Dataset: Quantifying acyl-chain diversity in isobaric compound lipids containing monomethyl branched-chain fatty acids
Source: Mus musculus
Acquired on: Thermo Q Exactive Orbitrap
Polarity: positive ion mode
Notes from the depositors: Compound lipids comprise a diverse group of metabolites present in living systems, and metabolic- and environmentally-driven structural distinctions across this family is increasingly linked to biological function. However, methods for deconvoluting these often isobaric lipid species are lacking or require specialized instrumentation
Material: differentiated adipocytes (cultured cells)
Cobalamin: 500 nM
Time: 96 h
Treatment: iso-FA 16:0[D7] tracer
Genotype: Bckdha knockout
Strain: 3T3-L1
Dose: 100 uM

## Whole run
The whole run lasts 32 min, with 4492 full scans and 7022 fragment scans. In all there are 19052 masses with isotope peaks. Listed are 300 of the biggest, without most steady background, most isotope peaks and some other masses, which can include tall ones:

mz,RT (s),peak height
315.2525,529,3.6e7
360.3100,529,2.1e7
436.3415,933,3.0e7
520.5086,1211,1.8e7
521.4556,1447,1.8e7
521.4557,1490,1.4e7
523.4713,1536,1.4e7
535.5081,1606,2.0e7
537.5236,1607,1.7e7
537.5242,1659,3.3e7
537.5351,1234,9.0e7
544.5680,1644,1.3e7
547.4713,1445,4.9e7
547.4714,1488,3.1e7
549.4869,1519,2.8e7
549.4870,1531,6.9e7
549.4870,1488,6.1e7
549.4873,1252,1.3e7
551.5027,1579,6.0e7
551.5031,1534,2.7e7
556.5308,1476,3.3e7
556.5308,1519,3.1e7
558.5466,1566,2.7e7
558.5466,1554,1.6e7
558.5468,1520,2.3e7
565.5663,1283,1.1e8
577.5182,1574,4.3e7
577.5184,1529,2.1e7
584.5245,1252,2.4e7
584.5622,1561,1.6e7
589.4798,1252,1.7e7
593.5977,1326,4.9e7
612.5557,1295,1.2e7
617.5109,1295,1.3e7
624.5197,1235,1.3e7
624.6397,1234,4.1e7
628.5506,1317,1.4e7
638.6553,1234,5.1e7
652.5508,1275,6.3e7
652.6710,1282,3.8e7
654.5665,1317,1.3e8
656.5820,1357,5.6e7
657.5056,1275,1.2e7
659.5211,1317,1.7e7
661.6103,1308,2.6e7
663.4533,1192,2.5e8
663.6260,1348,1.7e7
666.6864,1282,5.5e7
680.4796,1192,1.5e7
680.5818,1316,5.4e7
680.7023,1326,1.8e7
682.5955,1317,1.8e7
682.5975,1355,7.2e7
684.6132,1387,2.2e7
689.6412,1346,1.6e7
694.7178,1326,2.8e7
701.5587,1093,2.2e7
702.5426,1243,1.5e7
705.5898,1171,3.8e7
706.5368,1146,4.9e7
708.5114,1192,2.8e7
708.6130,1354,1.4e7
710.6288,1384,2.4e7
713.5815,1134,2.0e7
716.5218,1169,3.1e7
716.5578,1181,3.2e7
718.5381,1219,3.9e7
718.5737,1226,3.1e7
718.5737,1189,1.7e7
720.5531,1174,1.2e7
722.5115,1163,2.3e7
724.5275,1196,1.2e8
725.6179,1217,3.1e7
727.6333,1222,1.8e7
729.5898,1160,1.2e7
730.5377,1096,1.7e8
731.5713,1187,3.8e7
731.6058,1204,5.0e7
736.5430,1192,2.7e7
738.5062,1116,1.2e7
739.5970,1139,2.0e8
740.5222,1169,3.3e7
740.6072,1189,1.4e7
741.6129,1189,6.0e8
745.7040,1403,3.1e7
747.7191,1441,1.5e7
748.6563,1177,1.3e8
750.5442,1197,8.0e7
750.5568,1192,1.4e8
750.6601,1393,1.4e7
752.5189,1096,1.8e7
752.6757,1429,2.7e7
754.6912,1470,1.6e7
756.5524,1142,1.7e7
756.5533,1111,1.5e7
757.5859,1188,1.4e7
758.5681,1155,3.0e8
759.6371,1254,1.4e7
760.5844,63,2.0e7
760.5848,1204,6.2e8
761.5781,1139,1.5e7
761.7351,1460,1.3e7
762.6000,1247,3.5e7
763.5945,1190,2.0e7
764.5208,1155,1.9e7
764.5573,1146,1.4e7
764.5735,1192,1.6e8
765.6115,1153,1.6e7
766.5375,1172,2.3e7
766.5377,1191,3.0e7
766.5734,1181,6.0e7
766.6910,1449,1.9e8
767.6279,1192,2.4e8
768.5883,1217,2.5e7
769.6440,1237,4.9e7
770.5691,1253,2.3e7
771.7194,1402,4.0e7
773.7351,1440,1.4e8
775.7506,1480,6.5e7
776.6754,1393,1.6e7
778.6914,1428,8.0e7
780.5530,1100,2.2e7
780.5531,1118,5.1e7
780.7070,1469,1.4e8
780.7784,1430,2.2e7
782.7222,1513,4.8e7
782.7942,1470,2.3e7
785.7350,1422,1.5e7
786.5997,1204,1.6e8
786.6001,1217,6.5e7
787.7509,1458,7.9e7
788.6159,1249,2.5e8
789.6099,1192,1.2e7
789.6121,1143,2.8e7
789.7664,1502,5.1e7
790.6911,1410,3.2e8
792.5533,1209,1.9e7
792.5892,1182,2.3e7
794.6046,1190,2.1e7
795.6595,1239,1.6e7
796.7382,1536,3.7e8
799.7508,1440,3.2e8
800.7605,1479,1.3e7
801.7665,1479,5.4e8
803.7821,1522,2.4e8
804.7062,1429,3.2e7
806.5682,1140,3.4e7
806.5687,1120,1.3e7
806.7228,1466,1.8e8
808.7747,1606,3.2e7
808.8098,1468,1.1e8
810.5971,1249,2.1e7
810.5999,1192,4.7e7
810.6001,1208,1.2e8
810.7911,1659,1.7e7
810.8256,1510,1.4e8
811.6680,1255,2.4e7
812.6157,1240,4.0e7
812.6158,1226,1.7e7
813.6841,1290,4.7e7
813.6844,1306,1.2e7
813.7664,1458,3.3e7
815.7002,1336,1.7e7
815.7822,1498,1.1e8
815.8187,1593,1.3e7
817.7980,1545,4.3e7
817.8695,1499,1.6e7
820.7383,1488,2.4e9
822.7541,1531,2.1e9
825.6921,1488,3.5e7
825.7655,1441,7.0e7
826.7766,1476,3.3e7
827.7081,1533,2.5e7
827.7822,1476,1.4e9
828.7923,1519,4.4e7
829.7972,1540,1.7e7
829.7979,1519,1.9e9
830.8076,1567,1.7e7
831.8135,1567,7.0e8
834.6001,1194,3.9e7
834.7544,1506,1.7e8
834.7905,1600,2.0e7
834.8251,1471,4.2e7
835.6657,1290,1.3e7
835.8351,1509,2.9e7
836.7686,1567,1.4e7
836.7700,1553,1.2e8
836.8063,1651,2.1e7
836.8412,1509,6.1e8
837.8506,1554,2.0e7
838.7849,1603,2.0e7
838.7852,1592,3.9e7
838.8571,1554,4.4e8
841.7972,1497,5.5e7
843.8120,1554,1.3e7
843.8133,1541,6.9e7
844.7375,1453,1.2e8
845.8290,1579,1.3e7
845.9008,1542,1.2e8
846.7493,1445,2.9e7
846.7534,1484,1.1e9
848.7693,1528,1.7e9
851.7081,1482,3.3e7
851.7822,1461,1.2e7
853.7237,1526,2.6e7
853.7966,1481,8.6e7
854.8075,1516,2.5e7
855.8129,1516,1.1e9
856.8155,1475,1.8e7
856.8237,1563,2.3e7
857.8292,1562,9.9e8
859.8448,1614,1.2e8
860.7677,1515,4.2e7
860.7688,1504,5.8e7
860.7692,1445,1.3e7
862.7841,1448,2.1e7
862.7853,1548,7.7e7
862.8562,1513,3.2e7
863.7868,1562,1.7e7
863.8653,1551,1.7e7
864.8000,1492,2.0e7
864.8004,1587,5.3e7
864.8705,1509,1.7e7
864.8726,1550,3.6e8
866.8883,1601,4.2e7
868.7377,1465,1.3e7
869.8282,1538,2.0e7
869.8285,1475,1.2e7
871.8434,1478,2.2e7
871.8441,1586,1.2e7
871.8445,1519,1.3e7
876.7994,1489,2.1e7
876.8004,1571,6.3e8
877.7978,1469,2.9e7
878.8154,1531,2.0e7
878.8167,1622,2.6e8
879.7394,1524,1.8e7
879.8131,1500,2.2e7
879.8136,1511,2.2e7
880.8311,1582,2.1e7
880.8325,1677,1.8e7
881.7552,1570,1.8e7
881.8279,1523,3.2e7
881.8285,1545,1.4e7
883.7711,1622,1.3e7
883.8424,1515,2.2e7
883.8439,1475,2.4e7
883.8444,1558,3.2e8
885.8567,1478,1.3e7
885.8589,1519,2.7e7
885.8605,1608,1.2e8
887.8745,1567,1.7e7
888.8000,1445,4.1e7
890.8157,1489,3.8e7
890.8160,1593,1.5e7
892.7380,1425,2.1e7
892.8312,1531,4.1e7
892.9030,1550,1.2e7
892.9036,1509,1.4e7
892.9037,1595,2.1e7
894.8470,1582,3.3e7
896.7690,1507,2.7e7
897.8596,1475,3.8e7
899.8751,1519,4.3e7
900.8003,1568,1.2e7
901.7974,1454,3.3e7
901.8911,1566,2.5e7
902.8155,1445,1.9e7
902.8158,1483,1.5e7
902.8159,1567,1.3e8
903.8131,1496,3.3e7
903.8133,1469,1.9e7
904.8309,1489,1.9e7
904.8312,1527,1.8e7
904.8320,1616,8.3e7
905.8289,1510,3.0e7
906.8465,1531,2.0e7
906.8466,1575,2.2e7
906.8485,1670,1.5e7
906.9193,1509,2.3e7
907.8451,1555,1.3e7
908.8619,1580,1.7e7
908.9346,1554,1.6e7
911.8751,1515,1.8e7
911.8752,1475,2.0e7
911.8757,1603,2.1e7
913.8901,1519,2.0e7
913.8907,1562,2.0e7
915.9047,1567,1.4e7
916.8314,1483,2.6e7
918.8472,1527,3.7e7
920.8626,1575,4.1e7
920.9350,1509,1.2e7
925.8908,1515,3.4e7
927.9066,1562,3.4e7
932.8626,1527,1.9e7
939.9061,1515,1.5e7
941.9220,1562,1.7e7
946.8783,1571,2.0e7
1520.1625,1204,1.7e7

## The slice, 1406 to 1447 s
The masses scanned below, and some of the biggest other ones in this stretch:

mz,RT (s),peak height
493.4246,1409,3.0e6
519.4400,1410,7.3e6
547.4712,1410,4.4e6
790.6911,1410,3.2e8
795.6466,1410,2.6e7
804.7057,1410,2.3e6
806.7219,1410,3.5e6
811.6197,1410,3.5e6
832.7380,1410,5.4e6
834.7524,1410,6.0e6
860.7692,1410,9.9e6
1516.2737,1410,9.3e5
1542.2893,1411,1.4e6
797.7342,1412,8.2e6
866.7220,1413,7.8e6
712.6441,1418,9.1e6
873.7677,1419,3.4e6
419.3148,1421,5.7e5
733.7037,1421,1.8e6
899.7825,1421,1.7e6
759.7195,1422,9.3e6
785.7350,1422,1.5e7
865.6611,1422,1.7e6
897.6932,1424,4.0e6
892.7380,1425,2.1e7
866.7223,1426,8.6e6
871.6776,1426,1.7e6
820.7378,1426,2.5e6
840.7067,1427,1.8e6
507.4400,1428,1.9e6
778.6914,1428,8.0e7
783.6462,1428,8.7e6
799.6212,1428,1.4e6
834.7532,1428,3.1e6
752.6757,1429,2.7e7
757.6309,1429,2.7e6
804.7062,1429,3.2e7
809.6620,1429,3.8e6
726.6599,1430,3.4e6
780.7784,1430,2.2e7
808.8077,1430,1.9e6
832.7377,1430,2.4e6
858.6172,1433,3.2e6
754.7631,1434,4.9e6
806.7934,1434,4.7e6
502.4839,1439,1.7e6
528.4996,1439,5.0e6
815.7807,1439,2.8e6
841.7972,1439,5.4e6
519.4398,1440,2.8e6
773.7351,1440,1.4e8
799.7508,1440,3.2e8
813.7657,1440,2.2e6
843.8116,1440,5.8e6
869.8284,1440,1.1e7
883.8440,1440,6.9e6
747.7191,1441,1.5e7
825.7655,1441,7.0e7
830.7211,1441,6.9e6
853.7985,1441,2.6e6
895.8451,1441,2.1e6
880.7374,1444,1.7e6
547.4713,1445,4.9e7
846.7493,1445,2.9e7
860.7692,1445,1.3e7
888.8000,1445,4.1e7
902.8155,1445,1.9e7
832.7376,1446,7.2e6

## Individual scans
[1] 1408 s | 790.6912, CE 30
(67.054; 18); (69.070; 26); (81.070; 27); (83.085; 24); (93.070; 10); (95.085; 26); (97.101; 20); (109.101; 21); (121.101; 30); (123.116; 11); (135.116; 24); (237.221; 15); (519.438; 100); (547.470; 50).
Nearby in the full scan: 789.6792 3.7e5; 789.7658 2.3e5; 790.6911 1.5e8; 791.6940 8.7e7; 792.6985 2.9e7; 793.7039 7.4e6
Lipid: TG 46:3 (C49H88O6, [M+NH4]+). Sum composition; the individual chains are not resolved.
Peaks:
- m/z 67.054 C5H7+
- m/z 69.070 C5H9+
- m/z 81.070 C6H9+
- m/z 83.085 C6H11+
- m/z 93.070 C7H9+
- m/z 95.085 C7H11+
- m/z 97.101 C7H13+
- m/z 109.101 C8H13+
- m/z 121.101 C9H13+
- m/z 123.116 C9H15+
- m/z 135.116 C10H15+
- m/z 237.221 C16H29O+
- m/z 519.438 C33H59O4+
- m/z 547.470 C35H63O4+

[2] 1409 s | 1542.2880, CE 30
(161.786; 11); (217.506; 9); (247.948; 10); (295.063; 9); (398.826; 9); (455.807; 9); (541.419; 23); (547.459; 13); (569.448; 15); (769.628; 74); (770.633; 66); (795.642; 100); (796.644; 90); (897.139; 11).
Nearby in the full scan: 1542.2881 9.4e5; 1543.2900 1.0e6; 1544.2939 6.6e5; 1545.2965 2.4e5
Best ion formula, uncertain: C98H173O12+. This ion alone may not settle the call. Much of the strong signal is not assigned to this ion.

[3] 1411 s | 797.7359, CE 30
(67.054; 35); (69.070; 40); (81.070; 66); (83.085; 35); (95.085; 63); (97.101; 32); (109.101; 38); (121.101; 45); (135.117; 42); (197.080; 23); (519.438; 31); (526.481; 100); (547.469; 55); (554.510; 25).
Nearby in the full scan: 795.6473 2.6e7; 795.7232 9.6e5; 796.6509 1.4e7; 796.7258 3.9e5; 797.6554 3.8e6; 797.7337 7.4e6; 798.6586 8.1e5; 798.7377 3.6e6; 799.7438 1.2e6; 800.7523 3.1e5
Low-mass fragments fit 135.117 C10H15+, 121.101 C9H13+, 109.101 C8H13+, 97.101 C7H13+, 95.085 C7H11+, 83.085 C6H11+, 81.070 C6H9+, 69.070 C5H9+, 67.054 C5H7+. Formula: undetermined. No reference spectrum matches.

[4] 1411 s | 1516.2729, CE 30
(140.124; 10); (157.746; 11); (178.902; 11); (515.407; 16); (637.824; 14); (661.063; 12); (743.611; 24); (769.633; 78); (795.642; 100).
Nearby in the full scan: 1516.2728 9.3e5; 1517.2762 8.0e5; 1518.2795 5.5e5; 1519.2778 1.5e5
Composition C94H172NaO12+; not identified further. This ion alone may not settle the call. Much of the strong signal is not assigned to this ion.

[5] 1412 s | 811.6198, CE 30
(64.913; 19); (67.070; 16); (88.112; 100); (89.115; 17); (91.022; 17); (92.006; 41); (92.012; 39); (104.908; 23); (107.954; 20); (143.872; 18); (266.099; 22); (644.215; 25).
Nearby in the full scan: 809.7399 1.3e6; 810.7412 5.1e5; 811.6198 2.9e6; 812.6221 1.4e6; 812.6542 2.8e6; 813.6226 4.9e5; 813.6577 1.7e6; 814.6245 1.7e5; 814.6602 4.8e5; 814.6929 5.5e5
Comes out with scan 1, and together they fit one molecule, C49H88O6, as [M+NH4]+ there and [M+K]+ here. That would make the ion C49H88KO6+.

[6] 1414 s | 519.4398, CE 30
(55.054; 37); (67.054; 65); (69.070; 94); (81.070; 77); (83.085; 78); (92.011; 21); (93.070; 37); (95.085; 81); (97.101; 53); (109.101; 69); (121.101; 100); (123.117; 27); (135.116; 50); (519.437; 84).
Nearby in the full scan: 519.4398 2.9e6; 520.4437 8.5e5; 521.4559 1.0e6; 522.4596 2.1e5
Appears at about the same time as scan 1, which has this ion among its fragments, so it may be a piece formed before the scan. From this scan alone: Composition C33H59O4+; not identified further. Likely class: Glycerolipids.
Peaks:
- m/z 55.054 C4H7+
- m/z 67.054 C5H7+
- m/z 69.070 C5H9+
- m/z 81.070 C6H9+
- m/z 83.085 C6H11+
- m/z 93.070 C7H9+
- m/z 95.085 C7H11+
- m/z 97.101 C7H13+
- m/z 109.101 C8H13+
- m/z 121.101 C9H13+
- m/z 123.117 C9H15+
- m/z 135.116 C10H15+
- m/z 519.437 precursor

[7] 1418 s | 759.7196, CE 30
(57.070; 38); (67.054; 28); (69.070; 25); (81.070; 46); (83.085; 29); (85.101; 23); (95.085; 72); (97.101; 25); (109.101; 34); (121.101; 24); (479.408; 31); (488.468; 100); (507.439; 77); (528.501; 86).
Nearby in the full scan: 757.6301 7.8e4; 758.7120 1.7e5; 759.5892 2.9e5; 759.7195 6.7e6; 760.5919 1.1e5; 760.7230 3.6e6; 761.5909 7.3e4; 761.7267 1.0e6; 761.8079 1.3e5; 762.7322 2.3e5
Low-mass fragments fit 121.101 C9H13+, 109.101 C8H13+, 97.101 C7H13+, 95.085 C7H11+, 85.101 C6H13+, 83.085 C6H11+, 81.070 C6H9+, 69.070 C5H9+, 67.054 C5H7+, 57.070 C4H9+. Formula: undetermined. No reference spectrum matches.

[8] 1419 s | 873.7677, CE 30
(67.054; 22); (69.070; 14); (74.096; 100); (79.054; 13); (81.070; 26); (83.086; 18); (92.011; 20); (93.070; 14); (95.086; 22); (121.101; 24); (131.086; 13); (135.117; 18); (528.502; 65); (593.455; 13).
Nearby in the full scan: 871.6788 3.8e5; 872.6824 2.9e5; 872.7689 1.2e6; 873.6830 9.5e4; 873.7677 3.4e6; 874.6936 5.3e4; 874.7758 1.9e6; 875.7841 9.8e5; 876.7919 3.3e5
Low-mass fragments fit 131.086 C10H11+, 95.086 C7H11+, 93.070 C7H9+, 83.086 C6H11+, 81.070 C6H9+, 79.054 C6H7+, 74.096 C4H12N+, 69.070 C5H9+, 67.054 C5H7+. Formula: undetermined. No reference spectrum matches.

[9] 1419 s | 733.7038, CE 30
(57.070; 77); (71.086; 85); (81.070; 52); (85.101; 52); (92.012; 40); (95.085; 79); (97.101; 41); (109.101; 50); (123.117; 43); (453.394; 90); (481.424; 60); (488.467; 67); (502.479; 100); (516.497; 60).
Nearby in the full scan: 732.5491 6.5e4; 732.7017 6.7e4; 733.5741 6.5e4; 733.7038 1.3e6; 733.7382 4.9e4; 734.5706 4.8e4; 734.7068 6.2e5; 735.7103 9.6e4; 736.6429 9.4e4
Low-mass fragments fit 123.117 C9H15+, 109.101 C8H13+, 97.101 C7H13+, 95.085 C7H11+, 85.101 C6H13+, 81.070 C6H9+, 71.086 C5H11+, 57.070 C4H9+. Formula: undetermined. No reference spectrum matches.

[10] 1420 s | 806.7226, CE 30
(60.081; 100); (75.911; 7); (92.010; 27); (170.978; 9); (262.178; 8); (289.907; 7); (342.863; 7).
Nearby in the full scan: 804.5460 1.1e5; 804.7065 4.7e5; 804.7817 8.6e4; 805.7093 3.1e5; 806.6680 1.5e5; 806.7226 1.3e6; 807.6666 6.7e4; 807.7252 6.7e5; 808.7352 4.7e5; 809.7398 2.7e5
Best ion formula, uncertain: C50H96NO6+.

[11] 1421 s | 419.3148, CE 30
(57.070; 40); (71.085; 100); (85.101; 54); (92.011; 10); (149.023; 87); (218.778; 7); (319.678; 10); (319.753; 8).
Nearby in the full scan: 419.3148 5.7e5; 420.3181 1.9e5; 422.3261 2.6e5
C26H43O4+; most likely C26H42O4 as [M+H]+. No structure assigned. Likely class: Benzene and substituted derivatives.
Peaks:
- m/z 57.070 C4H9+
- m/z 71.085 C5H11+
- m/z 85.101 C6H13+
- m/z 149.023 C8H5O3+

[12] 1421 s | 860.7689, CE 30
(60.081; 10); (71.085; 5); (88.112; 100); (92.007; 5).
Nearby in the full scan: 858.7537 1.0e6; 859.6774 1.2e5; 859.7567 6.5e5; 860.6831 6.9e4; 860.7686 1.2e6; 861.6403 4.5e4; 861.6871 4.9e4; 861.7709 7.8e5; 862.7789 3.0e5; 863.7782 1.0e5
Best ion formula, uncertain: C54H102NO6+.
Peaks:
- m/z 71.085 C5H11+

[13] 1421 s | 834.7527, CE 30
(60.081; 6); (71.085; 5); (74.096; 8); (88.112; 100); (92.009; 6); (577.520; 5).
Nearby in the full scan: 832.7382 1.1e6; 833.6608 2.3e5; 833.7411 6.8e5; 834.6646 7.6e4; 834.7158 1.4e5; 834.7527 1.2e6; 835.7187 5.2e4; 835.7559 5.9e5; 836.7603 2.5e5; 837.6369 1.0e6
Best ion formula, uncertain: C52H100NO6+. Likely class: Glycerolipids.
Peaks:
- m/z 71.085 C5H11+

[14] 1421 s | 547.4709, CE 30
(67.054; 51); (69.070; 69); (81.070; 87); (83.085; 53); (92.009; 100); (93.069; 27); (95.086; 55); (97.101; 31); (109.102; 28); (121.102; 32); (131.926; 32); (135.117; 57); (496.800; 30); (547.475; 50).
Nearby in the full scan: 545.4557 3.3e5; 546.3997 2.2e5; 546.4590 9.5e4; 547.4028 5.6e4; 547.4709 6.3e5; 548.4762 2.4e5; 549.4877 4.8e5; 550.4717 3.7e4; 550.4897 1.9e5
Low-mass fragments fit 135.117 C10H15+, 97.101 C7H13+, 95.086 C7H11+, 93.069 C7H9+, 83.085 C6H11+, 81.070 C6H9+, 69.070 C5H9+, 67.054 C5H7+. Formula: undetermined. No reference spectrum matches.

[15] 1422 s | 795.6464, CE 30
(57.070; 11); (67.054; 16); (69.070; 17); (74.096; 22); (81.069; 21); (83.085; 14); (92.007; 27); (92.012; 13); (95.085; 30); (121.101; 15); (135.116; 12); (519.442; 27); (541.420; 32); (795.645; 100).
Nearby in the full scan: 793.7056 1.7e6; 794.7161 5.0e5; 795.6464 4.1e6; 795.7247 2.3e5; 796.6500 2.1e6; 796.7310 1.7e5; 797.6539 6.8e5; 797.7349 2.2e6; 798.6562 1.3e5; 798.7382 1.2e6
This mass peaks at the same time as that of scan 1, and together they fit one molecule, C49H88O6, as [M+NH4]+ there and [M+Na]+ here. That would make the ion C49H88NaO6+.
Peaks:
- m/z 57.070 C4H9+
- m/z 67.054 C5H7+
- m/z 69.070 C5H9+
- m/z 81.069 C6H9+
- m/z 83.085 C6H11+
- m/z 95.085 C7H11+
- m/z 121.101 C9H13+
- m/z 135.116 C10H15+
- m/z 541.420 C33H58NaO4+
- m/z 795.645 precursor

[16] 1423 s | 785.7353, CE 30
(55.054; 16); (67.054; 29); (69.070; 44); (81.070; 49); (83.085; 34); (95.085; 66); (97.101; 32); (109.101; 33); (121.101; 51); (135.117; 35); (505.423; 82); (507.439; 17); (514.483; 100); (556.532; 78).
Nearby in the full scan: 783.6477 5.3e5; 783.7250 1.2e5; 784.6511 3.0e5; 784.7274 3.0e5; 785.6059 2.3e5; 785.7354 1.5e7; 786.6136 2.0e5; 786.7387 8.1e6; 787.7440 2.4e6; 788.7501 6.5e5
Low-mass fragments fit 135.117 C10H15+, 121.101 C9H13+, 109.101 C8H13+, 97.101 C7H13+, 95.085 C7H11+, 83.085 C6H11+, 81.070 C6H9+, 69.070 C5H9+, 67.054 C5H7+, 55.054 C4H7+. Formula: undetermined. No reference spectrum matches.

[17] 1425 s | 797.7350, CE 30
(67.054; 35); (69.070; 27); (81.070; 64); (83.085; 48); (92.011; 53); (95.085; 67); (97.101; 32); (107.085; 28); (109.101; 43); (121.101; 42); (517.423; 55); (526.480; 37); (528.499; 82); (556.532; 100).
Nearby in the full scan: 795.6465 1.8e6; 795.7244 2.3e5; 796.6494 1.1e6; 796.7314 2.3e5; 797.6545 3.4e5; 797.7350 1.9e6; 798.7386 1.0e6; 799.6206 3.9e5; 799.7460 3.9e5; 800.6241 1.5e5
Low-mass fragments fit 121.101 C9H13+, 109.101 C8H13+, 107.085 C8H11+, 97.101 C7H13+, 95.085 C7H11+, 83.085 C6H11+, 81.070 C6H9+, 69.070 C5H9+, 67.054 C5H7+. Formula: undetermined. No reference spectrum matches.

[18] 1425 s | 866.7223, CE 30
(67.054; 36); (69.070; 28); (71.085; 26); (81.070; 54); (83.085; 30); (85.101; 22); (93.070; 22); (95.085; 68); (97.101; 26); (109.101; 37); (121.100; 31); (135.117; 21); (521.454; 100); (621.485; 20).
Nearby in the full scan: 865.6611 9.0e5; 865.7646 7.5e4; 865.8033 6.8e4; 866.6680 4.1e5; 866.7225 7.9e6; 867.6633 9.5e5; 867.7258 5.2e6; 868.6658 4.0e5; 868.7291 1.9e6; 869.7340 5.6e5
C55H92O6, [M+NH4]+: TG 52:7 or an isomer (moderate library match). Belongs to triacylglycerol.
Peaks:
- m/z 93.070 C7H9+
- m/z 95.085 C7H11+
- m/z 97.101 C7H13+
- m/z 109.101 C8H13+
- m/z 121.100 C9H13+
- m/z 135.117 C10H15+
- m/z 521.454 C33H61O4+
- m/z 621.485 C41H65O4+

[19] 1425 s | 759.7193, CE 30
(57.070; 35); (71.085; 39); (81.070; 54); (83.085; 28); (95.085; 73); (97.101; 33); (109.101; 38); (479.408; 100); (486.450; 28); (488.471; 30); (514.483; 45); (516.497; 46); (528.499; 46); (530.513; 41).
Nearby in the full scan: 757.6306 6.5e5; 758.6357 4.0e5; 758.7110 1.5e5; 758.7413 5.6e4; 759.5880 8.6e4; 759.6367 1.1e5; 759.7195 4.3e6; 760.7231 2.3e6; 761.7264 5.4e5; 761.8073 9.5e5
Low-mass fragments fit 109.101 C8H13+, 97.101 C7H13+, 95.085 C7H11+, 83.085 C6H11+, 81.070 C6H9+, 71.085 C5H11+, 57.070 C4H9+. Formula: undetermined. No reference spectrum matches.

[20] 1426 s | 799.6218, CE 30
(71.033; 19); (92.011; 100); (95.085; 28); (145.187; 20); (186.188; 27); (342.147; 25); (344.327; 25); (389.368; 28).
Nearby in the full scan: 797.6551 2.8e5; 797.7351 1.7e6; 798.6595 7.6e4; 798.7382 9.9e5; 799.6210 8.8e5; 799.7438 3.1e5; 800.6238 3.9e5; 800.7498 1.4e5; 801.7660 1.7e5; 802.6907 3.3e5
Best ion formula, uncertain: C48H88KO6+.
Peaks:
- m/z 95.085 C7H11+

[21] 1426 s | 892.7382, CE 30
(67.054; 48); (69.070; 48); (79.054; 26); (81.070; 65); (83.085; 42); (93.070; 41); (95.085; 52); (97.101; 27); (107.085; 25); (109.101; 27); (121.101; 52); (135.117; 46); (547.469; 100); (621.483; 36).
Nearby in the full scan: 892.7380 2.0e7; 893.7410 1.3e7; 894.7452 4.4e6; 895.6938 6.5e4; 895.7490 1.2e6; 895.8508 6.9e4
Lipid: TG 54:8 (C57H94O6, [M+NH4]+). Only the total of carbons and double bonds is known.
Peaks:
- m/z 67.054 C5H7+
- m/z 69.070 C5H9+
- m/z 79.054 C6H7+
- m/z 81.070 C6H9+
- m/z 83.085 C6H11+
- m/z 93.070 C7H9+
- m/z 95.085 C7H11+
- m/z 97.101 C7H13+
- m/z 107.085 C8H11+
- m/z 109.101 C8H13+
- m/z 121.101 C9H13+
- m/z 135.117 C10H15+
- m/z 547.469 C35H63O4+

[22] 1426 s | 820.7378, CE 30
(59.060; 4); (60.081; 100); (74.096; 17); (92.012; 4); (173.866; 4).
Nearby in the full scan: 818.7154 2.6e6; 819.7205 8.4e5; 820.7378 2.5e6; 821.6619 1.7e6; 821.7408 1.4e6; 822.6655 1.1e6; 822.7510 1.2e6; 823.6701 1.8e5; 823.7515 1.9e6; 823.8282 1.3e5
Best ion formula, uncertain: C51H98NO6+. A better scan would help confirm this.

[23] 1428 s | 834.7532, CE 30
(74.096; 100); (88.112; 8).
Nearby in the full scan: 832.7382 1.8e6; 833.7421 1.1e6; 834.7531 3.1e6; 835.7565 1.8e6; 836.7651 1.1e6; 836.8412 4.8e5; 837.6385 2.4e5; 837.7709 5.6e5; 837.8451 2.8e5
Best ion formula, uncertain: C52H100NO6+.

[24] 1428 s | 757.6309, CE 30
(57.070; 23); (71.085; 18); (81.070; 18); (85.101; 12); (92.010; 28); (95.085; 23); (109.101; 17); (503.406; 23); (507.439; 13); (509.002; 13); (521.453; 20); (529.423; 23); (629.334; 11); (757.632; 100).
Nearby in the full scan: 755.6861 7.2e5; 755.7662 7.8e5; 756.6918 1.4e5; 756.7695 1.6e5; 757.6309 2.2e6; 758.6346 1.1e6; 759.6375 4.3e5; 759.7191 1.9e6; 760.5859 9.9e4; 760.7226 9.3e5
C46H86NaO6+; most likely C46H86O6 as [M+Na]+. No structure assigned. A better scan would help confirm this.
Peaks:
- m/z 57.070 C4H9+
- m/z 71.085 C5H11+
- m/z 81.070 C6H9+
- m/z 85.101 C6H13+
- m/z 95.085 C7H11+
- m/z 109.101 C8H13+
- m/z 521.453 C31H62NaO4+
- m/z 529.423 C32H58NaO4+
- m/z 757.632 precursor

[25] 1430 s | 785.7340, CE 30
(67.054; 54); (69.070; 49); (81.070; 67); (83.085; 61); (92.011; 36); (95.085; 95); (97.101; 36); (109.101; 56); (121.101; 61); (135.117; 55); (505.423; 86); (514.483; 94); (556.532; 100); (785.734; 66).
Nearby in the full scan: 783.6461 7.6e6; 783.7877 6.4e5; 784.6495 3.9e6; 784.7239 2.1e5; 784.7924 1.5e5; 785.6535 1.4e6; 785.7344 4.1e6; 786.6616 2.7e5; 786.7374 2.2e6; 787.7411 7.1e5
Low-mass fragments fit 135.117 C10H15+, 121.101 C9H13+, 109.101 C8H13+, 97.101 C7H13+, 95.085 C7H11+, 83.085 C6H11+, 81.070 C6H9+, 69.070 C5H9+, 67.054 C5H7+. Formula: undetermined. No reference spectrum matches.

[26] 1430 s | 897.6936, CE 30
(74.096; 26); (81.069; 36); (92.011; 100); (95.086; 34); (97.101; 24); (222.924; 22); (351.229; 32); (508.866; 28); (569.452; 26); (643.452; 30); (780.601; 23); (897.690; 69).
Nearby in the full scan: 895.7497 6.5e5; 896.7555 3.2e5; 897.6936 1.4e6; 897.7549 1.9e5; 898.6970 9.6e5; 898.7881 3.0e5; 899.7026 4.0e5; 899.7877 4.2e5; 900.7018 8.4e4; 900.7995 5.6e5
Appears at about the same time as scan 21, and the two masses fit one molecule, C57H94O6, as [M+NH4]+ there and [M+Na]+ here. That would make the ion C57H94NaO6+.
Peaks:
- m/z 81.069 C6H9+
- m/z 95.086 C7H11+
- m/z 97.101 C7H13+
- m/z 351.229 C22H32NaO2+
- m/z 569.452 C35H62NaO4+
- m/z 780.601 C51H81NaO4+•
- m/z 897.690 precursor

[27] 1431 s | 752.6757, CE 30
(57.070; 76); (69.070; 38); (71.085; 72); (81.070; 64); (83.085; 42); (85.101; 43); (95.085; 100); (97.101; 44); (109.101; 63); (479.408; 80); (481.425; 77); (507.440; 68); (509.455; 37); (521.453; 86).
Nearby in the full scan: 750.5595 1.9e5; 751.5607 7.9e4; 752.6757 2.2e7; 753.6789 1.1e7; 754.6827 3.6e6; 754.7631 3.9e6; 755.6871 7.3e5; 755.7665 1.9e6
Comes out with scan 24, and together they fit one molecule, C46H86O6, as [M+Na]+ there and [M+NH4]+ here. Level 3: TG 43:1 | C46H86O6 | [M+NH4]+. Only the total of carbons and double bonds is known.
Peaks:
- m/z 57.070 C4H9+
- m/z 69.070 C5H9+
- m/z 71.085 C5H11+
- m/z 81.070 C6H9+
- m/z 83.085 C6H11+
- m/z 85.101 C6H13+
- m/z 95.085 C7H11+
- m/z 97.101 C7H13+
- m/z 109.101 C8H13+
- m/z 479.408 C30H55O4+
- m/z 481.425 C30H57O4+
- m/z 507.440 C32H59O4+
- m/z 509.455 C32H61O4+
- m/z 521.453 C33H61O4+

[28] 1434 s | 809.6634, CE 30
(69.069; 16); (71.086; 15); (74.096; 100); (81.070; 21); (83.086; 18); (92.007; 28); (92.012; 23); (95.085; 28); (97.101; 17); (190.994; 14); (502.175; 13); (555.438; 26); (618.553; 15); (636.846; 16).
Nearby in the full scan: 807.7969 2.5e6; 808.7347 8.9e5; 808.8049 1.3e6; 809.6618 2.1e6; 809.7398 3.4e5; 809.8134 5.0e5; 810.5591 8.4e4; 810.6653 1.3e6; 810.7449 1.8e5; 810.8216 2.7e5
Composition C50H90NaO6+; not identified further. This ion alone may not settle the call.

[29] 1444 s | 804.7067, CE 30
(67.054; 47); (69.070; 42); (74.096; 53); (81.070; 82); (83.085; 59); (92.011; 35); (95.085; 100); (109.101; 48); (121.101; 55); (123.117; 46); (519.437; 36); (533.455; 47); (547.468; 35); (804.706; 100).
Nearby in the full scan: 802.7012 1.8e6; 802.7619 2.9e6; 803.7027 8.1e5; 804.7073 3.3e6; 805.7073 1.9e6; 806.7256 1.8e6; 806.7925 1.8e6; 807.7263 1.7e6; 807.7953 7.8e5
Composition C50H94NO6+; not identified further. Likely class: Glycerolipids.
Peaks:
- m/z 67.054 C5H7+
- m/z 69.070 C5H9+
- m/z 81.070 C6H9+
- m/z 83.085 C6H11+
- m/z 95.085 C7H11+
- m/z 109.101 C8H13+
- m/z 121.101 C9H13+
- m/z 123.117 C9H15+
- m/z 533.455 C34H61O4+
- m/z 804.706 precursor

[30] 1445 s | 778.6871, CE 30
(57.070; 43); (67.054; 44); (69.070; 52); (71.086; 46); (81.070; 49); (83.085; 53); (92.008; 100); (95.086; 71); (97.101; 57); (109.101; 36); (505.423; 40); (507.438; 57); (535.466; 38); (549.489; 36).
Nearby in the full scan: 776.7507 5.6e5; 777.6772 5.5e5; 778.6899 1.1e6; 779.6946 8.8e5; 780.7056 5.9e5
This mass peaks at the same time as that of scan 20, and the two masses fit one molecule, C48H88O6, as [M+K]+ there and [M+NH4]+ here. Going by this scan only: Low-mass fragments fit 109.101 C8H13+, 97.101 C7H13+, 95.086 C7H11+, 83.085 C6H11+, 81.070 C6H9+, 71.086 C5H11+, 69.070 C5H9+, 67.054 C5H7+, 57.070 C4H9+. Formula: undetermined. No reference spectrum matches.

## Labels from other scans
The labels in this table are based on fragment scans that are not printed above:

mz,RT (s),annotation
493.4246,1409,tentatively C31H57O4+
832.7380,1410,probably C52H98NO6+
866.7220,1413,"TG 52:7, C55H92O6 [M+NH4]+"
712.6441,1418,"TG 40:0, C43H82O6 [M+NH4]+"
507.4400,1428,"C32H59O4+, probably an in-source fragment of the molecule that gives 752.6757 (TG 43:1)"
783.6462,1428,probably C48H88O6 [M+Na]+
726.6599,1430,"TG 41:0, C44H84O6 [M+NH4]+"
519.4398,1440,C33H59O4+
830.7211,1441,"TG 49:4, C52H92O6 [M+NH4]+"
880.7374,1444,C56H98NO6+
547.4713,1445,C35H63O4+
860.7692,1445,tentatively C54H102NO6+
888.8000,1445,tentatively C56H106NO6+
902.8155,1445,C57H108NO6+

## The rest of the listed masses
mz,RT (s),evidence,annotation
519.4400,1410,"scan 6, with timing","C33H59O4+, probably an in-source fragment of the molecule that gives 790.6911 (TG 46:3)"
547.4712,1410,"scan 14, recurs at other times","unassigned (perhaps background, or a peak's tail)"
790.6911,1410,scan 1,"TG 46:3, C49H88O6 [M+NH4]+"
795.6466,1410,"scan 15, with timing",probably [M+Na]+ of the molecule that gives 790.6911 (TG 46:3)
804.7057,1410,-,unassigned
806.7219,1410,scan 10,tentatively C50H96NO6+
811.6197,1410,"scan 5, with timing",probably [M+K]+ of the molecule that gives 790.6911 (TG 46:3)
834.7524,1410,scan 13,tentatively C52H100NO6+
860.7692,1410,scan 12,tentatively C54H102NO6+
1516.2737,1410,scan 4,probably C94H172NaO12+ (the spectrum may be mixed)
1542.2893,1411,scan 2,tentatively C98H173O12+ (the spectrum may be mixed)
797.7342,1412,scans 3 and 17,unassigned
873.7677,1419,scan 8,unassigned
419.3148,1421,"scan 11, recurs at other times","probably C26H42O4 [M+H]+ (perhaps background, or a peak's tail)"
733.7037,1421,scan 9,unassigned
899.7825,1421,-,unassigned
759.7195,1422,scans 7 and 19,unassigned
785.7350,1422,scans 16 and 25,unassigned
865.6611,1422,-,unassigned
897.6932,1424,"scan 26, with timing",probably [M+Na]+ of the molecule that gives 892.7380 (TG 54:8)
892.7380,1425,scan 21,"TG 54:8, C57H94O6 [M+NH4]+"
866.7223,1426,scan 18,"tentatively TG 52:7 or an isomer, C55H92O6 [M+NH4]+"
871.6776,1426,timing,probably [M+Na]+ of the molecule that gives 866.7223 (tentatively TG 52:7 or an isomer)
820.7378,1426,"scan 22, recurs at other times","tentatively C51H98NO6+ (perhaps background, or a peak's tail)"
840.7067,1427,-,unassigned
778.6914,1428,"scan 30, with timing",probably [M+NH4]+ of the molecule that gives 783.6462 (C48H88O6)
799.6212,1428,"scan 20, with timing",probably [M+K]+ of the molecule that gives 783.6462 (C48H88O6)
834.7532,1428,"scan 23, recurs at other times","tentatively C52H100NO6+ (perhaps background, or a peak's tail)"
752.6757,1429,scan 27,"TG 43:1, C46H86O6 [M+NH4]+"
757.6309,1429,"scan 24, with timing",probably [M+Na]+ of the molecule that gives 752.6757 (TG 43:1)
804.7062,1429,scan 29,C50H94NO6+
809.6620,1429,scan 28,probably C50H90NaO6+
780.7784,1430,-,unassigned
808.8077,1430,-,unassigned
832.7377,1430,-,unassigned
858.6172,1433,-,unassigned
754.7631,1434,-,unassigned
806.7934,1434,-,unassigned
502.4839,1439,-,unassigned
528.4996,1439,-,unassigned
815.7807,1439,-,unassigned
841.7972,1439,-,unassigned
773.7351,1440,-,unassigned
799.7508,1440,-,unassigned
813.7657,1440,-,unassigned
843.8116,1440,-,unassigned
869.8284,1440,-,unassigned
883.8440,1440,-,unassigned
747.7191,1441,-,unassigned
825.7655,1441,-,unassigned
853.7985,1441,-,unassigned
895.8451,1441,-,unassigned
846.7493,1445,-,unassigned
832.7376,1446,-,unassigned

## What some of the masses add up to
- At 1410 s, 4 masses probably come from one molecule, TG 46:3 (C49H88O6): 790.6911 [M+NH4]+, 795.6466 [M+Na]+, 811.6197 [M+K]+ and 519.4400 fragment.
- At 1425 s, 2 masses probably come from one molecule, TG 54:8 (C57H94O6): 892.7380 [M+NH4]+ and 897.6932 [M+Na]+.
- At 1426 s, 2 masses probably come from one molecule, tentatively TG 52:7 or an isomer (C55H92O6): 866.7223 [M+NH4]+ and 871.6776 [M+Na]+.
- At 1428 s, 3 masses probably come from one molecule, C48H88O6: 783.6462 [M+Na]+, 778.6914 [M+NH4]+ and 799.6212 [M+K]+.
- At 1429 s, 3 masses probably come from one molecule, TG 43:1 (C46H86O6): 752.6757 [M+NH4]+, 757.6309 [M+Na]+ and 507.4400 fragment.